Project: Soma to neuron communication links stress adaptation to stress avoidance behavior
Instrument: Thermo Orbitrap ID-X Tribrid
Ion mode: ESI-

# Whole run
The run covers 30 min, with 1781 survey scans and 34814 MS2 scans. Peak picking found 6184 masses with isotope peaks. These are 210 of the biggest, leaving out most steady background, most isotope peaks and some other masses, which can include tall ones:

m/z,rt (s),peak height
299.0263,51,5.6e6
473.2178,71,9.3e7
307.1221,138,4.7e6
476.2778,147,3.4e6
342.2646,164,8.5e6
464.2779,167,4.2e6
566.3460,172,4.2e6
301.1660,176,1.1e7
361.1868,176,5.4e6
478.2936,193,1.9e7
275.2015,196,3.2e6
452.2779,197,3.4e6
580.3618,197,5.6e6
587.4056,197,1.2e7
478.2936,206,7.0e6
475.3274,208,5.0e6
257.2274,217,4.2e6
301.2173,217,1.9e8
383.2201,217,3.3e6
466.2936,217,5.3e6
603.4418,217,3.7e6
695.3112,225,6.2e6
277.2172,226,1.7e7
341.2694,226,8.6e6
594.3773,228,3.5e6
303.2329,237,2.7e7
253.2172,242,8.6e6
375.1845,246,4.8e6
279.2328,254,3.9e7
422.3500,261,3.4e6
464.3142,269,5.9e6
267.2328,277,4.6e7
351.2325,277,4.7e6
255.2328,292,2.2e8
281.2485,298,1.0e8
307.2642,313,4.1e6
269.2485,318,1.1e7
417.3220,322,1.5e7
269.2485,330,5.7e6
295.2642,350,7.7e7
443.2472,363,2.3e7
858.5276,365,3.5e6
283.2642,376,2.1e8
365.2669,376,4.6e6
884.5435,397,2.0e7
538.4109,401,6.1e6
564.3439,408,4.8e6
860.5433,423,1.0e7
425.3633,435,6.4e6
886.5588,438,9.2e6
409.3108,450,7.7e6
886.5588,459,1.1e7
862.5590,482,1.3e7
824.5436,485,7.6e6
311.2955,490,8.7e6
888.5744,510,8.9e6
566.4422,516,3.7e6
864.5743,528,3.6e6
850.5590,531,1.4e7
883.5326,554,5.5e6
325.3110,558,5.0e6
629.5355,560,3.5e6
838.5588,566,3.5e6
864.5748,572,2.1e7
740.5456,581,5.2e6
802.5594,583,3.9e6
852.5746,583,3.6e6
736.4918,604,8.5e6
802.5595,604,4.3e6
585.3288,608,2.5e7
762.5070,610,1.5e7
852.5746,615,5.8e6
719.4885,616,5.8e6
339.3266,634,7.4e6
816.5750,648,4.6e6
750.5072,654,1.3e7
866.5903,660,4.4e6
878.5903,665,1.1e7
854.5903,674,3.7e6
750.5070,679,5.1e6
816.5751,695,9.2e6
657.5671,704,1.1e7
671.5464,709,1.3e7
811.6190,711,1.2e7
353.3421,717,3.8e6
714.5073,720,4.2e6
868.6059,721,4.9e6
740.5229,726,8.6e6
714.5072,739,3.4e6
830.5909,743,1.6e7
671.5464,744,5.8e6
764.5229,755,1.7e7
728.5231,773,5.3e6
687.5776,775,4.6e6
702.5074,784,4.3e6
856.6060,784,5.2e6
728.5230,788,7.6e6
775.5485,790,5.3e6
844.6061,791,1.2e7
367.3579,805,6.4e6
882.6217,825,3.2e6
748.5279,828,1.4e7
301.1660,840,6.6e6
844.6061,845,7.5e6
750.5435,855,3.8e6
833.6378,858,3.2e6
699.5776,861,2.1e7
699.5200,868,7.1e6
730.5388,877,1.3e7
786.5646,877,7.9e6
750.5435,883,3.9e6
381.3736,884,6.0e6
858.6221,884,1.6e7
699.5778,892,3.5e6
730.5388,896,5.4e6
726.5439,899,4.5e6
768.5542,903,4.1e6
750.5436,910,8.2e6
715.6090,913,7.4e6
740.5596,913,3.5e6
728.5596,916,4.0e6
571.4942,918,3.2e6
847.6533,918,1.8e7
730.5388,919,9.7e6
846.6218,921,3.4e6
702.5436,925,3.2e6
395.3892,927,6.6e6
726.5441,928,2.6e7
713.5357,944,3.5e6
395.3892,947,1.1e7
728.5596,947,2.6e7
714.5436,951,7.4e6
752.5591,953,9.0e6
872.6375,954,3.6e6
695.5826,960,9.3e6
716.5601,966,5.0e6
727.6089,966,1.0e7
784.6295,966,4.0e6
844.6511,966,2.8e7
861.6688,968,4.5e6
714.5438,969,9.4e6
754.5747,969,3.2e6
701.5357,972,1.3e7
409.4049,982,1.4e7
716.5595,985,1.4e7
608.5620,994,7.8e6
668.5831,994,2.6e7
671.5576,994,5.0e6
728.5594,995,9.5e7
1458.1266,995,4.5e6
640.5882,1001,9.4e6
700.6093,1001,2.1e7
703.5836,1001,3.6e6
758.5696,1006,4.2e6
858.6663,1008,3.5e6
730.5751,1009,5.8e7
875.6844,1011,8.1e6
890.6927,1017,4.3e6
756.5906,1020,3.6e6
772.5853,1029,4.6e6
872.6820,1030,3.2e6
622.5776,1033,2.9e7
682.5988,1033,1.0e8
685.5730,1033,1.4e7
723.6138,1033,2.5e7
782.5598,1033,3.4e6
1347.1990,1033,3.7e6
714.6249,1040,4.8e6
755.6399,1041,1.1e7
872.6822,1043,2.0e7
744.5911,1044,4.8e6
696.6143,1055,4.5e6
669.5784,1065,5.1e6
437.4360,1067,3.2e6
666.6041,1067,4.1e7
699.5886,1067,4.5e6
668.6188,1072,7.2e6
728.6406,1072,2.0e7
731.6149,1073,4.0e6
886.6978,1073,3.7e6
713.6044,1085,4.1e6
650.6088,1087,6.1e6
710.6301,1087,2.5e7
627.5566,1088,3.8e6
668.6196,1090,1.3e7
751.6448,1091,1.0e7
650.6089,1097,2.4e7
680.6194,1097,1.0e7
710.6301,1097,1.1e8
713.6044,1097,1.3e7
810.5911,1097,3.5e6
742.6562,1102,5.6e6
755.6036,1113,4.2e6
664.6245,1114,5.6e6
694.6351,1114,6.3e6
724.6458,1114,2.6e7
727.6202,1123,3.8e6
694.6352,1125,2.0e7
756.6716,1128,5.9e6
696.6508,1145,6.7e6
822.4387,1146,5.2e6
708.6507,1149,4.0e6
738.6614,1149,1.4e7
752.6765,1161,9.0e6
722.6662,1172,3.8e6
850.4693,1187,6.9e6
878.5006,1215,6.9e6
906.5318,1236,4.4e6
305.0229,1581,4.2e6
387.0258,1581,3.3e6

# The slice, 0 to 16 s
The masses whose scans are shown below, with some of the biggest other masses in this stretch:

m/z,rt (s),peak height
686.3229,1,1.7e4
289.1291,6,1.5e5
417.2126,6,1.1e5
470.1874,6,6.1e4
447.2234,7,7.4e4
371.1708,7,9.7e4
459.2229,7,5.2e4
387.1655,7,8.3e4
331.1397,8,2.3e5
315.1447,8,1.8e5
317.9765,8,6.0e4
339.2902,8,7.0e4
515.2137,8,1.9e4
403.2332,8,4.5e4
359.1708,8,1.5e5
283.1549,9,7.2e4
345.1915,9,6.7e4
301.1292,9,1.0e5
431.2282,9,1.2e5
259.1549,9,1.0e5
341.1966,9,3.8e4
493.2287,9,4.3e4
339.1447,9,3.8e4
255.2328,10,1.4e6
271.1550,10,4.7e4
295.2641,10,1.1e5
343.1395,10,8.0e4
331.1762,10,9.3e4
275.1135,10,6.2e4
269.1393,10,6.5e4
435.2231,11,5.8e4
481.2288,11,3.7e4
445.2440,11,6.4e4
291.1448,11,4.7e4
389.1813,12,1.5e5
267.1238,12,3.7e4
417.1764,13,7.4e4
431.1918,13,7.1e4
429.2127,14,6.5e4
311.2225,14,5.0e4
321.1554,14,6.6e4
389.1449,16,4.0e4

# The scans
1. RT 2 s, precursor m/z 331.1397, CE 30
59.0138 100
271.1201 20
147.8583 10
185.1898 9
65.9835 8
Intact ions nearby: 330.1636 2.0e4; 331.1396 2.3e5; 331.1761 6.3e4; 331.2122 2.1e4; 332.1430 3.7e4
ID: Composition C15H23O8-; not identified further.
Fragment ions: 59.0138 C2H3O2-

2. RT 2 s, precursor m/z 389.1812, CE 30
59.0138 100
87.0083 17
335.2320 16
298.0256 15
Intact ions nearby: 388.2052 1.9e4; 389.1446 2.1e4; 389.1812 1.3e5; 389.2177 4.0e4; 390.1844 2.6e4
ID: Composition C18H29O9-; not identified further.
Fragment ions: 59.0138 C2H3O2-; 87.0083 C3H3O3-

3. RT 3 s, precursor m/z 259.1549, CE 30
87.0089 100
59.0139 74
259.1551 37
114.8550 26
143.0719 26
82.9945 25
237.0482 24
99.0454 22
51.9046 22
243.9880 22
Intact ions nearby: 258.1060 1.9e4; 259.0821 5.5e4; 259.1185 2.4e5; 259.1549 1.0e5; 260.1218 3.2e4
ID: Composition C13H23O5-; not identified further.
Fragment ions: 59.0139 C2H3O2-; 87.0089 C3H3O3-; 99.0454 C5H7O2-; 143.0719 C7H11O3-; 259.1551 C13H23O5- (precursor)

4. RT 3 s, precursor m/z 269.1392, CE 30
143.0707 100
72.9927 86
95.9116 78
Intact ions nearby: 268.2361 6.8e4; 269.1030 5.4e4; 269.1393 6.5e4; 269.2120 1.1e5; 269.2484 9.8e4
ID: Composition C14H21O5-; not identified further.
Fragment ions: 72.9927 C2HO3-; 143.0707 C7H11O3-

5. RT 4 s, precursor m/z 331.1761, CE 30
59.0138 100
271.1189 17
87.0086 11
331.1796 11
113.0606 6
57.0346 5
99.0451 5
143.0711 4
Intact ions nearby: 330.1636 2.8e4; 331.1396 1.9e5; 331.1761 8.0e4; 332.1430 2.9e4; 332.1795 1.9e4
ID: Composition C16H27O7-; not identified further.
Fragment ions: 57.0346 C3H5O-; 59.0138 C2H3O2-; 87.0086 C3H3O3-; 99.0451 C5H7O2-; 113.0606 C6H9O2-; 143.0711 C7H11O3-; 271.1189 C13H19O6- (loss of C3H8O); 331.1796 C16H27O7- (precursor)

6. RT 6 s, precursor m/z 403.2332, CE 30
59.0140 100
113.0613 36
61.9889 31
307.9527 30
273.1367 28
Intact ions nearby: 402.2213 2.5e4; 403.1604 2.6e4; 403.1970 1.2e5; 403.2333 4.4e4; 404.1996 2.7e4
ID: Composition C20H35O8-; not identified further.
Fragment ions: 59.0140 C2H3O2-; 113.0613 C6H9O2-

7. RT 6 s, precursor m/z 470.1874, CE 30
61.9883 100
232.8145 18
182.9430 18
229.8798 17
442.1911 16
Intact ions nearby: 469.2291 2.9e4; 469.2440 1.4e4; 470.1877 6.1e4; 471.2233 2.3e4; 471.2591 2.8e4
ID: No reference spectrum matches. Tentative formulas, best first: C19H36NO8S2-, score 0.08.

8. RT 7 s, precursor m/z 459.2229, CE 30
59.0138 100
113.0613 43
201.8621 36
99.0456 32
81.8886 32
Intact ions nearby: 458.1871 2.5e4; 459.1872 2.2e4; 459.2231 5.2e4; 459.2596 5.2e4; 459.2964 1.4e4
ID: Tentative composition C22H35O10-. The spectrum may be mixed.
Fragment ions: 59.0138 C2H3O2-; 99.0456 C5H7O2-; 113.0613 C6H9O2-

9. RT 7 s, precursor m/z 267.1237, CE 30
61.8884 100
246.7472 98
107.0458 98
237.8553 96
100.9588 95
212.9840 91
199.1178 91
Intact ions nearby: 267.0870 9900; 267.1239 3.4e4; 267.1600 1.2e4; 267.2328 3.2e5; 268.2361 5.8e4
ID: Tentative composition C14H19O5-. This ion alone may not settle the call. The spectrum may be mixed.

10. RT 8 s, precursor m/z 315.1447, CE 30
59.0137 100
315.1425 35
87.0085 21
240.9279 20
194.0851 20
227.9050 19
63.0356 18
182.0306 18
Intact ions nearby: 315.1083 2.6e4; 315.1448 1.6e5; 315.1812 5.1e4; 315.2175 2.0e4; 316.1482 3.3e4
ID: Tentative composition C15H23O7-. A better scan would help confirm this.
Fragment ions: 59.0137 C2H3O2-; 87.0085 C3H3O3-; 315.1425 C15H23O7- (precursor)

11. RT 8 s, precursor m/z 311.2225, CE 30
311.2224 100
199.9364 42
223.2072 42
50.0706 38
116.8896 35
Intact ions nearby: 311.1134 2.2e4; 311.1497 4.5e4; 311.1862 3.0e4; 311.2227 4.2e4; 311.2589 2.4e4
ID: Tentative composition C18H31O4-. The spectrum may be mixed.

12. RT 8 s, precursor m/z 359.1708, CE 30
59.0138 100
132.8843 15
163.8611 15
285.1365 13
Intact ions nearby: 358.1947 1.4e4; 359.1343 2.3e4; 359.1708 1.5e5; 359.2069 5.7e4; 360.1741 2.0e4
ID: Tentative composition C17H27O8-.
Fragment ions: 59.0138 C2H3O2-

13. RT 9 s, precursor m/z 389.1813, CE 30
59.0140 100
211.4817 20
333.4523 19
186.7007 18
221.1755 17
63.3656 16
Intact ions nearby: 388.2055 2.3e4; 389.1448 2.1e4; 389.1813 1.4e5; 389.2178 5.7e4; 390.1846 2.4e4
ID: Composition C18H29O9-; not identified further. A better scan would help confirm this.
Fragment ions: 59.0140 C2H3O2-; 221.1755 C11H25O4-

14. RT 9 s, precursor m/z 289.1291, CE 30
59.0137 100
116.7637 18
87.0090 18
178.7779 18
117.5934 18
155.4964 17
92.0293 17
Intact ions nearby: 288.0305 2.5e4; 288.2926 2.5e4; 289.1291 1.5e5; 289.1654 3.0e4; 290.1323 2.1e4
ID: Tentative composition C13H21O7-.
Fragment ions: 59.0137 C2H3O2-; 87.0090 C3H3O3-

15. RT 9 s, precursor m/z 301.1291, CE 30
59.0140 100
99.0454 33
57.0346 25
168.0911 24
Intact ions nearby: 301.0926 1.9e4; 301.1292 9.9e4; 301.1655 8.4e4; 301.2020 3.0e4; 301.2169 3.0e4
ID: Tentative composition C14H21O7-. The spectrum may be mixed.
Fragment ions: 57.0346 C3H5O-; 59.0140 C2H3O2-; 99.0454 C5H7O2-

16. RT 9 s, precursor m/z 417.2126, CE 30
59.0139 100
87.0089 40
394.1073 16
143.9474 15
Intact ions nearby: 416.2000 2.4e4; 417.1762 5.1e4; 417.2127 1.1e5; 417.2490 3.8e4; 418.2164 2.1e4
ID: Tentative composition C20H33O9-.
Fragment ions: 59.0139 C2H3O2-; 87.0089 C3H3O3-

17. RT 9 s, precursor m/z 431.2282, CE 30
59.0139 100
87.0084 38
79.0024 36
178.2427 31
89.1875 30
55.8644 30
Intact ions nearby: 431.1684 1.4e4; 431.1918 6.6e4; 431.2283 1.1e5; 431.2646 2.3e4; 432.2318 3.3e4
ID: Composition C21H35O9-; not identified further. A better scan would help confirm this. The spectrum may be mixed.
Fragment ions: 59.0139 C2H3O2-; 87.0084 C3H3O3-

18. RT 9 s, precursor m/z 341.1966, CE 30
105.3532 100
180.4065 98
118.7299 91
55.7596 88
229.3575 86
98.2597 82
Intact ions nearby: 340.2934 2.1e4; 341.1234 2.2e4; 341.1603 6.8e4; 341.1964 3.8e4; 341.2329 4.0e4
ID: Composition C18H29O6-; not identified further. A better scan would help confirm this. Much of the strong signal is not assigned to this ion. The spectrum may be mixed.

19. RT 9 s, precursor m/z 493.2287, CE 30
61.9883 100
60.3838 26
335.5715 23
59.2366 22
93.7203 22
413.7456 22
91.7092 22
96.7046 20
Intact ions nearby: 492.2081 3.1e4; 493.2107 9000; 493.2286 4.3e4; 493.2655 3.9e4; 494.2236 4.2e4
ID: Tentative composition C22H37O12-. This ion alone may not settle the call. Much of the strong signal is not assigned to this ion. The spectrum may be mixed.

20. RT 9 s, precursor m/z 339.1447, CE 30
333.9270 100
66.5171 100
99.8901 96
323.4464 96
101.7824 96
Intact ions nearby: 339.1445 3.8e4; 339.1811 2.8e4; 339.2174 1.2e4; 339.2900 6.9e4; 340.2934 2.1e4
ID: Tentative composition C17H23O7-. This ion alone may not settle the call. The spectrum may be mixed.

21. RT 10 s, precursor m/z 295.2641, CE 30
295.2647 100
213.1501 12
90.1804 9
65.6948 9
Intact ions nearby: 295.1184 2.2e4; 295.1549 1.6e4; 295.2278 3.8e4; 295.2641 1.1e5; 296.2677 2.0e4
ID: Tentative composition C19H35O2-. A better scan would help confirm this. The spectrum may be mixed.

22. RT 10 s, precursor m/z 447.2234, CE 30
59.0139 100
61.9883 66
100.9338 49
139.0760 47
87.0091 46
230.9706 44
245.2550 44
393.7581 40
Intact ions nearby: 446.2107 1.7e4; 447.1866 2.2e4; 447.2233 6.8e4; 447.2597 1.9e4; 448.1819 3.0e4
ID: Tentative composition C21H35O10-. A better scan would help confirm this. Much of the strong signal is not assigned to this ion.

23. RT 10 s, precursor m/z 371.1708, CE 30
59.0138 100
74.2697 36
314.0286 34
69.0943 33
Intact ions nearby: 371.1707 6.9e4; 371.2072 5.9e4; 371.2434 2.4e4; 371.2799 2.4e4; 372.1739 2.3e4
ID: Tentative composition C18H27O8-. Much of the strong signal is not assigned to this ion. The spectrum may be mixed.

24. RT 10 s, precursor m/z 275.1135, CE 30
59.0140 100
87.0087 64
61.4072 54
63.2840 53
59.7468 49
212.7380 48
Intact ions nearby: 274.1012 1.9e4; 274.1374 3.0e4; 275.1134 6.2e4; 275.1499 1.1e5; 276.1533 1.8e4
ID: Tentative composition C12H19O7-. The spectrum may be mixed.

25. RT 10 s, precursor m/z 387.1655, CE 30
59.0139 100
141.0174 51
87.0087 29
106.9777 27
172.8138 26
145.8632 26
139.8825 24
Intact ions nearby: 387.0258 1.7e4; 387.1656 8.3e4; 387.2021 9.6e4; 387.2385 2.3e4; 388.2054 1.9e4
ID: Tentative composition C18H27O9-. A better scan would help confirm this. The spectrum may be mixed.

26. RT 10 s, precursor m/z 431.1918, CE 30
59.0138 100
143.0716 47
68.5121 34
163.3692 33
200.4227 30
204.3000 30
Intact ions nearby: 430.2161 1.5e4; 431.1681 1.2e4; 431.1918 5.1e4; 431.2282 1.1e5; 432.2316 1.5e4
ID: Tentative composition C20H31O10-. The spectrum may be mixed.
Fragment ions: 59.0138 C2H3O2-; 143.0716 C7H11O3-

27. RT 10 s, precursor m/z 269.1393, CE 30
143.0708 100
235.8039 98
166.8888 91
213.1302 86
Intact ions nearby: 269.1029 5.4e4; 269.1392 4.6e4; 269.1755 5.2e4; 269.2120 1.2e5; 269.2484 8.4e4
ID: Tentative composition C14H21O5-. The spectrum may be mixed.

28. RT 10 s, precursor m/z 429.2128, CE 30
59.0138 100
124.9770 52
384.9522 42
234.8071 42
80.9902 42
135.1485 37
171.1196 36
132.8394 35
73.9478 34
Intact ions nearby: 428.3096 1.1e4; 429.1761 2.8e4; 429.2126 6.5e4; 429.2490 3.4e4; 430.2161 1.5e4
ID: Tentative composition C21H33O9-. A better scan would help confirm this. Much of the strong signal is not assigned to this ion. The spectrum may be mixed.

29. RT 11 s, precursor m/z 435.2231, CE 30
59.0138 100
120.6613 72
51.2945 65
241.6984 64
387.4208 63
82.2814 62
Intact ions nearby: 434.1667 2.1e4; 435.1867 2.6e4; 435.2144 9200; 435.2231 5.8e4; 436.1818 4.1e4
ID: Tentative composition C20H35O10-. A better scan would help confirm this. Much of the strong signal is not assigned to this ion. The spectrum may be mixed.

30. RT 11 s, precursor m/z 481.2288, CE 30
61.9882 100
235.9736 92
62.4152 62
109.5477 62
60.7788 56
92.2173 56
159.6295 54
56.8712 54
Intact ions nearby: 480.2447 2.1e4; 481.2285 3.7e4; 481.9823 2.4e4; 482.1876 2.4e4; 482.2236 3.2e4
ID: Tentative composition C21H37O12-. This ion alone may not settle the call. Much of the strong signal is not assigned to this ion.

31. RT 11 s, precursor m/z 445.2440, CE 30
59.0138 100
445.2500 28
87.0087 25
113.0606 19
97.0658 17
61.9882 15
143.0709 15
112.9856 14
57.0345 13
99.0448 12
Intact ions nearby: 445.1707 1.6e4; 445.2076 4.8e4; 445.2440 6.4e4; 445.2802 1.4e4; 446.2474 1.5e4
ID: Tentative composition C22H37O9-. A better scan would help confirm this. The spectrum may be mixed.
Fragment ions: 57.0345 C3H5O-; 59.0138 C2H3O2-; 87.0087 C3H3O3-; 97.0658 C6H9O-; 99.0448 C5H7O2-; 113.0606 C6H9O2-; 143.0709 C7H11O3-

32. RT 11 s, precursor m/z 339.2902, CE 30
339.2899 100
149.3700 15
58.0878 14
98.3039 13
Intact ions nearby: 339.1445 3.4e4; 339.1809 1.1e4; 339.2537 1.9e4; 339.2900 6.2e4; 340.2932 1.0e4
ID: Tentative composition C21H39O3-. A better scan would help confirm this. The spectrum may be mixed.

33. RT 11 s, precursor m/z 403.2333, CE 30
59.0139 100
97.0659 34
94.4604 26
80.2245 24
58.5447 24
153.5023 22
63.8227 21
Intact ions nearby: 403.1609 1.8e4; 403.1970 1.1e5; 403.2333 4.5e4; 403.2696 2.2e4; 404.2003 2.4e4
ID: Composition C20H35O8-; not identified further. The spectrum may be mixed.
Fragment ions: 59.0139 C2H3O2-; 97.0659 C6H9O-

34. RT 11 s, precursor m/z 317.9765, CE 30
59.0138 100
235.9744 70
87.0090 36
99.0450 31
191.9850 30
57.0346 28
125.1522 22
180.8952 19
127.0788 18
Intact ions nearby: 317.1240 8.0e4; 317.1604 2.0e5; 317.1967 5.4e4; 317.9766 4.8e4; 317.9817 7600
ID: Reads as salt cluster ion (C6H11NO8PNaK-). A better scan would help confirm this. The spectrum may be mixed.

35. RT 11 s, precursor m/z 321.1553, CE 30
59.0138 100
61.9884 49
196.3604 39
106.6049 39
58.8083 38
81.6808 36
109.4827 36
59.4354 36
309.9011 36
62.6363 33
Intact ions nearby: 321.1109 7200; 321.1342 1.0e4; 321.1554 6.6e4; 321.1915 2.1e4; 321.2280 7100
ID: Tentative composition C14H25O8-. Much of the strong signal is not assigned to this ion.

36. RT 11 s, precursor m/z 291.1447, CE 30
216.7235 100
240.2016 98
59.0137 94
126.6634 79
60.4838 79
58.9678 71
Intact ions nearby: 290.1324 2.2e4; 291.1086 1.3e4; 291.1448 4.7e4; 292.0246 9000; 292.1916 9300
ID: Composition C13H23O7-; not identified further. This ion alone may not settle the call. Much of the strong signal is not assigned to this ion.

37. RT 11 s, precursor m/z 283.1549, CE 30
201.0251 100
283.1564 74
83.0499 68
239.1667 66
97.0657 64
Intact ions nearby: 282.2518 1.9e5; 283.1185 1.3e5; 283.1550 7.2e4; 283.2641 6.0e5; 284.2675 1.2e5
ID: Tentative composition C15H23O5-. The spectrum may be mixed.

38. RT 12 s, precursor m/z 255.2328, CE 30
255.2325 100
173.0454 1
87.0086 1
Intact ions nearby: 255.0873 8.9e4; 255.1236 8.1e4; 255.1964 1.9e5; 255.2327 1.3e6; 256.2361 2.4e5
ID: Tentative composition C16H31O2-. A better scan would help confirm this.

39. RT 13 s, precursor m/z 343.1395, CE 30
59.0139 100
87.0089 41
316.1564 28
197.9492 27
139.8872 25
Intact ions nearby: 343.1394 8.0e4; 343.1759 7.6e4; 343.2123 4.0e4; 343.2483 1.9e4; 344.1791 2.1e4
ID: Tentative composition C16H23O8-. The spectrum may be mixed.
Fragment ions: 59.0139 C2H3O2-; 87.0089 C3H3O3-

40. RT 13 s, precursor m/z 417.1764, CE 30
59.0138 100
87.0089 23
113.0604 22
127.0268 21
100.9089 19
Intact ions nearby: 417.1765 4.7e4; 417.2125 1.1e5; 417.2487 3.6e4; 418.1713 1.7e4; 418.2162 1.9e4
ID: Composition C19H29O10-; not identified further. A better scan would help confirm this. The spectrum may be mixed.
Fragment ions: 59.0138 C2H3O2-; 87.0089 C3H3O3-; 113.0604 C6H9O2-

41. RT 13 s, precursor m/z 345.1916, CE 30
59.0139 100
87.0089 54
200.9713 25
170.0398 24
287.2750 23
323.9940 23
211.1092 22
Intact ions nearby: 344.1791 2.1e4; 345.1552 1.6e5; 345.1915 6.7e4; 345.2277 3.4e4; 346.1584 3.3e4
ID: Composition C17H29O7-; not identified further. A better scan would help confirm this. The spectrum may be mixed.
Fragment ions: 59.0139 C2H3O2-; 87.0089 C3H3O3-

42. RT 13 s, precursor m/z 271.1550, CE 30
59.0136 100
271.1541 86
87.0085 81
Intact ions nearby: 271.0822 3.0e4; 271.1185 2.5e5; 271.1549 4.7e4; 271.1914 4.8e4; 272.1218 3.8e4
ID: Tentative composition C14H23O5-. The spectrum may be mixed.
Fragment ions: 59.0136 C2H3O2-; 87.0085 C3H3O3-; 271.1541 C14H23O5- (precursor)

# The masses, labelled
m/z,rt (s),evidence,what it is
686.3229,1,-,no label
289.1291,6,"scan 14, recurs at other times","tentatively C13H21O7- (perhaps background, or a peak's tail)"
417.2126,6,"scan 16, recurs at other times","tentatively C20H33O9- (perhaps background, or a peak's tail)"
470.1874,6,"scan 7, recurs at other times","no label (perhaps background, or a peak's tail)"
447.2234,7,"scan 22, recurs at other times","tentatively C21H35O10- (the spectrum may be mixed) (perhaps background, or a peak's tail)"
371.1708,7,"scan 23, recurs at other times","tentatively C18H27O8- (the spectrum may be mixed) (perhaps background, or a peak's tail)"
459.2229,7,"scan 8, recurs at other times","tentatively C22H35O10- (the spectrum may be mixed) (perhaps background, or a peak's tail)"
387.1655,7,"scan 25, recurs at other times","tentatively C18H27O9- (the spectrum may be mixed) (perhaps background, or a peak's tail)"
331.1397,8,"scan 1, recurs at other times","C15H23O8- (perhaps background, or a peak's tail)"
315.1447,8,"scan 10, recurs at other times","tentatively C15H23O7- (perhaps background, or a peak's tail)"
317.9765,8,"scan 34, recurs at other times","probably a salt cluster ion (perhaps background, or a peak's tail)"
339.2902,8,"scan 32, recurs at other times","tentatively C21H39O3- (the spectrum may be mixed) (perhaps background, or a peak's tail)"
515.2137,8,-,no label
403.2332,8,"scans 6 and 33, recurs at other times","C20H35O8- (perhaps background, or a peak's tail)"
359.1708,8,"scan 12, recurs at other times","tentatively C17H27O8- (perhaps background, or a peak's tail)"
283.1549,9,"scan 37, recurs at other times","tentatively C15H23O5- (the spectrum may be mixed) (perhaps background, or a peak's tail)"
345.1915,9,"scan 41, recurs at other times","probably C17H29O7- (the spectrum may be mixed) (perhaps background, or a peak's tail)"
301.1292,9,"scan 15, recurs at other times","tentatively C14H21O7- (the spectrum may be mixed) (perhaps background, or a peak's tail)"
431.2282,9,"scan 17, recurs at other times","probably C21H35O9- (the spectrum may be mixed) (perhaps background, or a peak's tail)"
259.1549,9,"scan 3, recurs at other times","C13H23O5- (perhaps background, or a peak's tail)"
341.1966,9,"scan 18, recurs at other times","probably C18H29O6- (the spectrum may be mixed) (perhaps background, or a peak's tail)"
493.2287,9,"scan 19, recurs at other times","tentatively C22H37O12- (the spectrum may be mixed) (perhaps background, or a peak's tail)"
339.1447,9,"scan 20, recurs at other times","tentatively C17H23O7- (the spectrum may be mixed) (perhaps background, or a peak's tail)"
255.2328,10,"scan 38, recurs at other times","tentatively C16H31O2- (perhaps background, or a peak's tail)"
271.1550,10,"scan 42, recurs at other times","tentatively C14H23O5- (the spectrum may be mixed) (perhaps background, or a peak's tail)"
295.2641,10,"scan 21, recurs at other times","tentatively C19H35O2- (the spectrum may be mixed) (perhaps background, or a peak's tail)"
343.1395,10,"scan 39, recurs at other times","tentatively C16H23O8- (the spectrum may be mixed) (perhaps background, or a peak's tail)"
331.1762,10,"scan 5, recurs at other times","C16H27O7- (perhaps background, or a peak's tail)"
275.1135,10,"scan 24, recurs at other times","tentatively C12H19O7- (the spectrum may be mixed) (perhaps background, or a peak's tail)"
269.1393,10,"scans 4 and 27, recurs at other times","C14H21O5- (perhaps background, or a peak's tail)"
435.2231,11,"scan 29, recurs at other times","tentatively C20H35O10- (the spectrum may be mixed) (perhaps background, or a peak's tail)"
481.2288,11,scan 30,tentatively C21H37O12- (the spectrum may be mixed)
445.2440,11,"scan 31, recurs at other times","tentatively C22H37O9- (the spectrum may be mixed) (perhaps background, or a peak's tail)"
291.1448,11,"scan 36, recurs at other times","probably C13H23O7- (the spectrum may be mixed) (perhaps background, or a peak's tail)"
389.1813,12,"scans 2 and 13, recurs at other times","C18H29O9- (perhaps background, or a peak's tail)"
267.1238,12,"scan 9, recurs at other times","tentatively C14H19O5- (the spectrum may be mixed) (perhaps background, or a peak's tail)"
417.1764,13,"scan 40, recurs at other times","probably C19H29O10- (the spectrum may be mixed) (perhaps background, or a peak's tail)"
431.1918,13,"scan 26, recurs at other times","tentatively C20H31O10- (the spectrum may be mixed) (perhaps background, or a peak's tail)"
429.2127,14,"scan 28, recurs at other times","tentatively C21H33O9- (the spectrum may be mixed) (perhaps background, or a peak's tail)"
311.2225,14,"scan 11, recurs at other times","tentatively C18H31O4- (the spectrum may be mixed) (perhaps background, or a peak's tail)"
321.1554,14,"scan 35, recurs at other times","tentatively C14H25O8- (the spectrum may be mixed) (perhaps background, or a peak's tail)"
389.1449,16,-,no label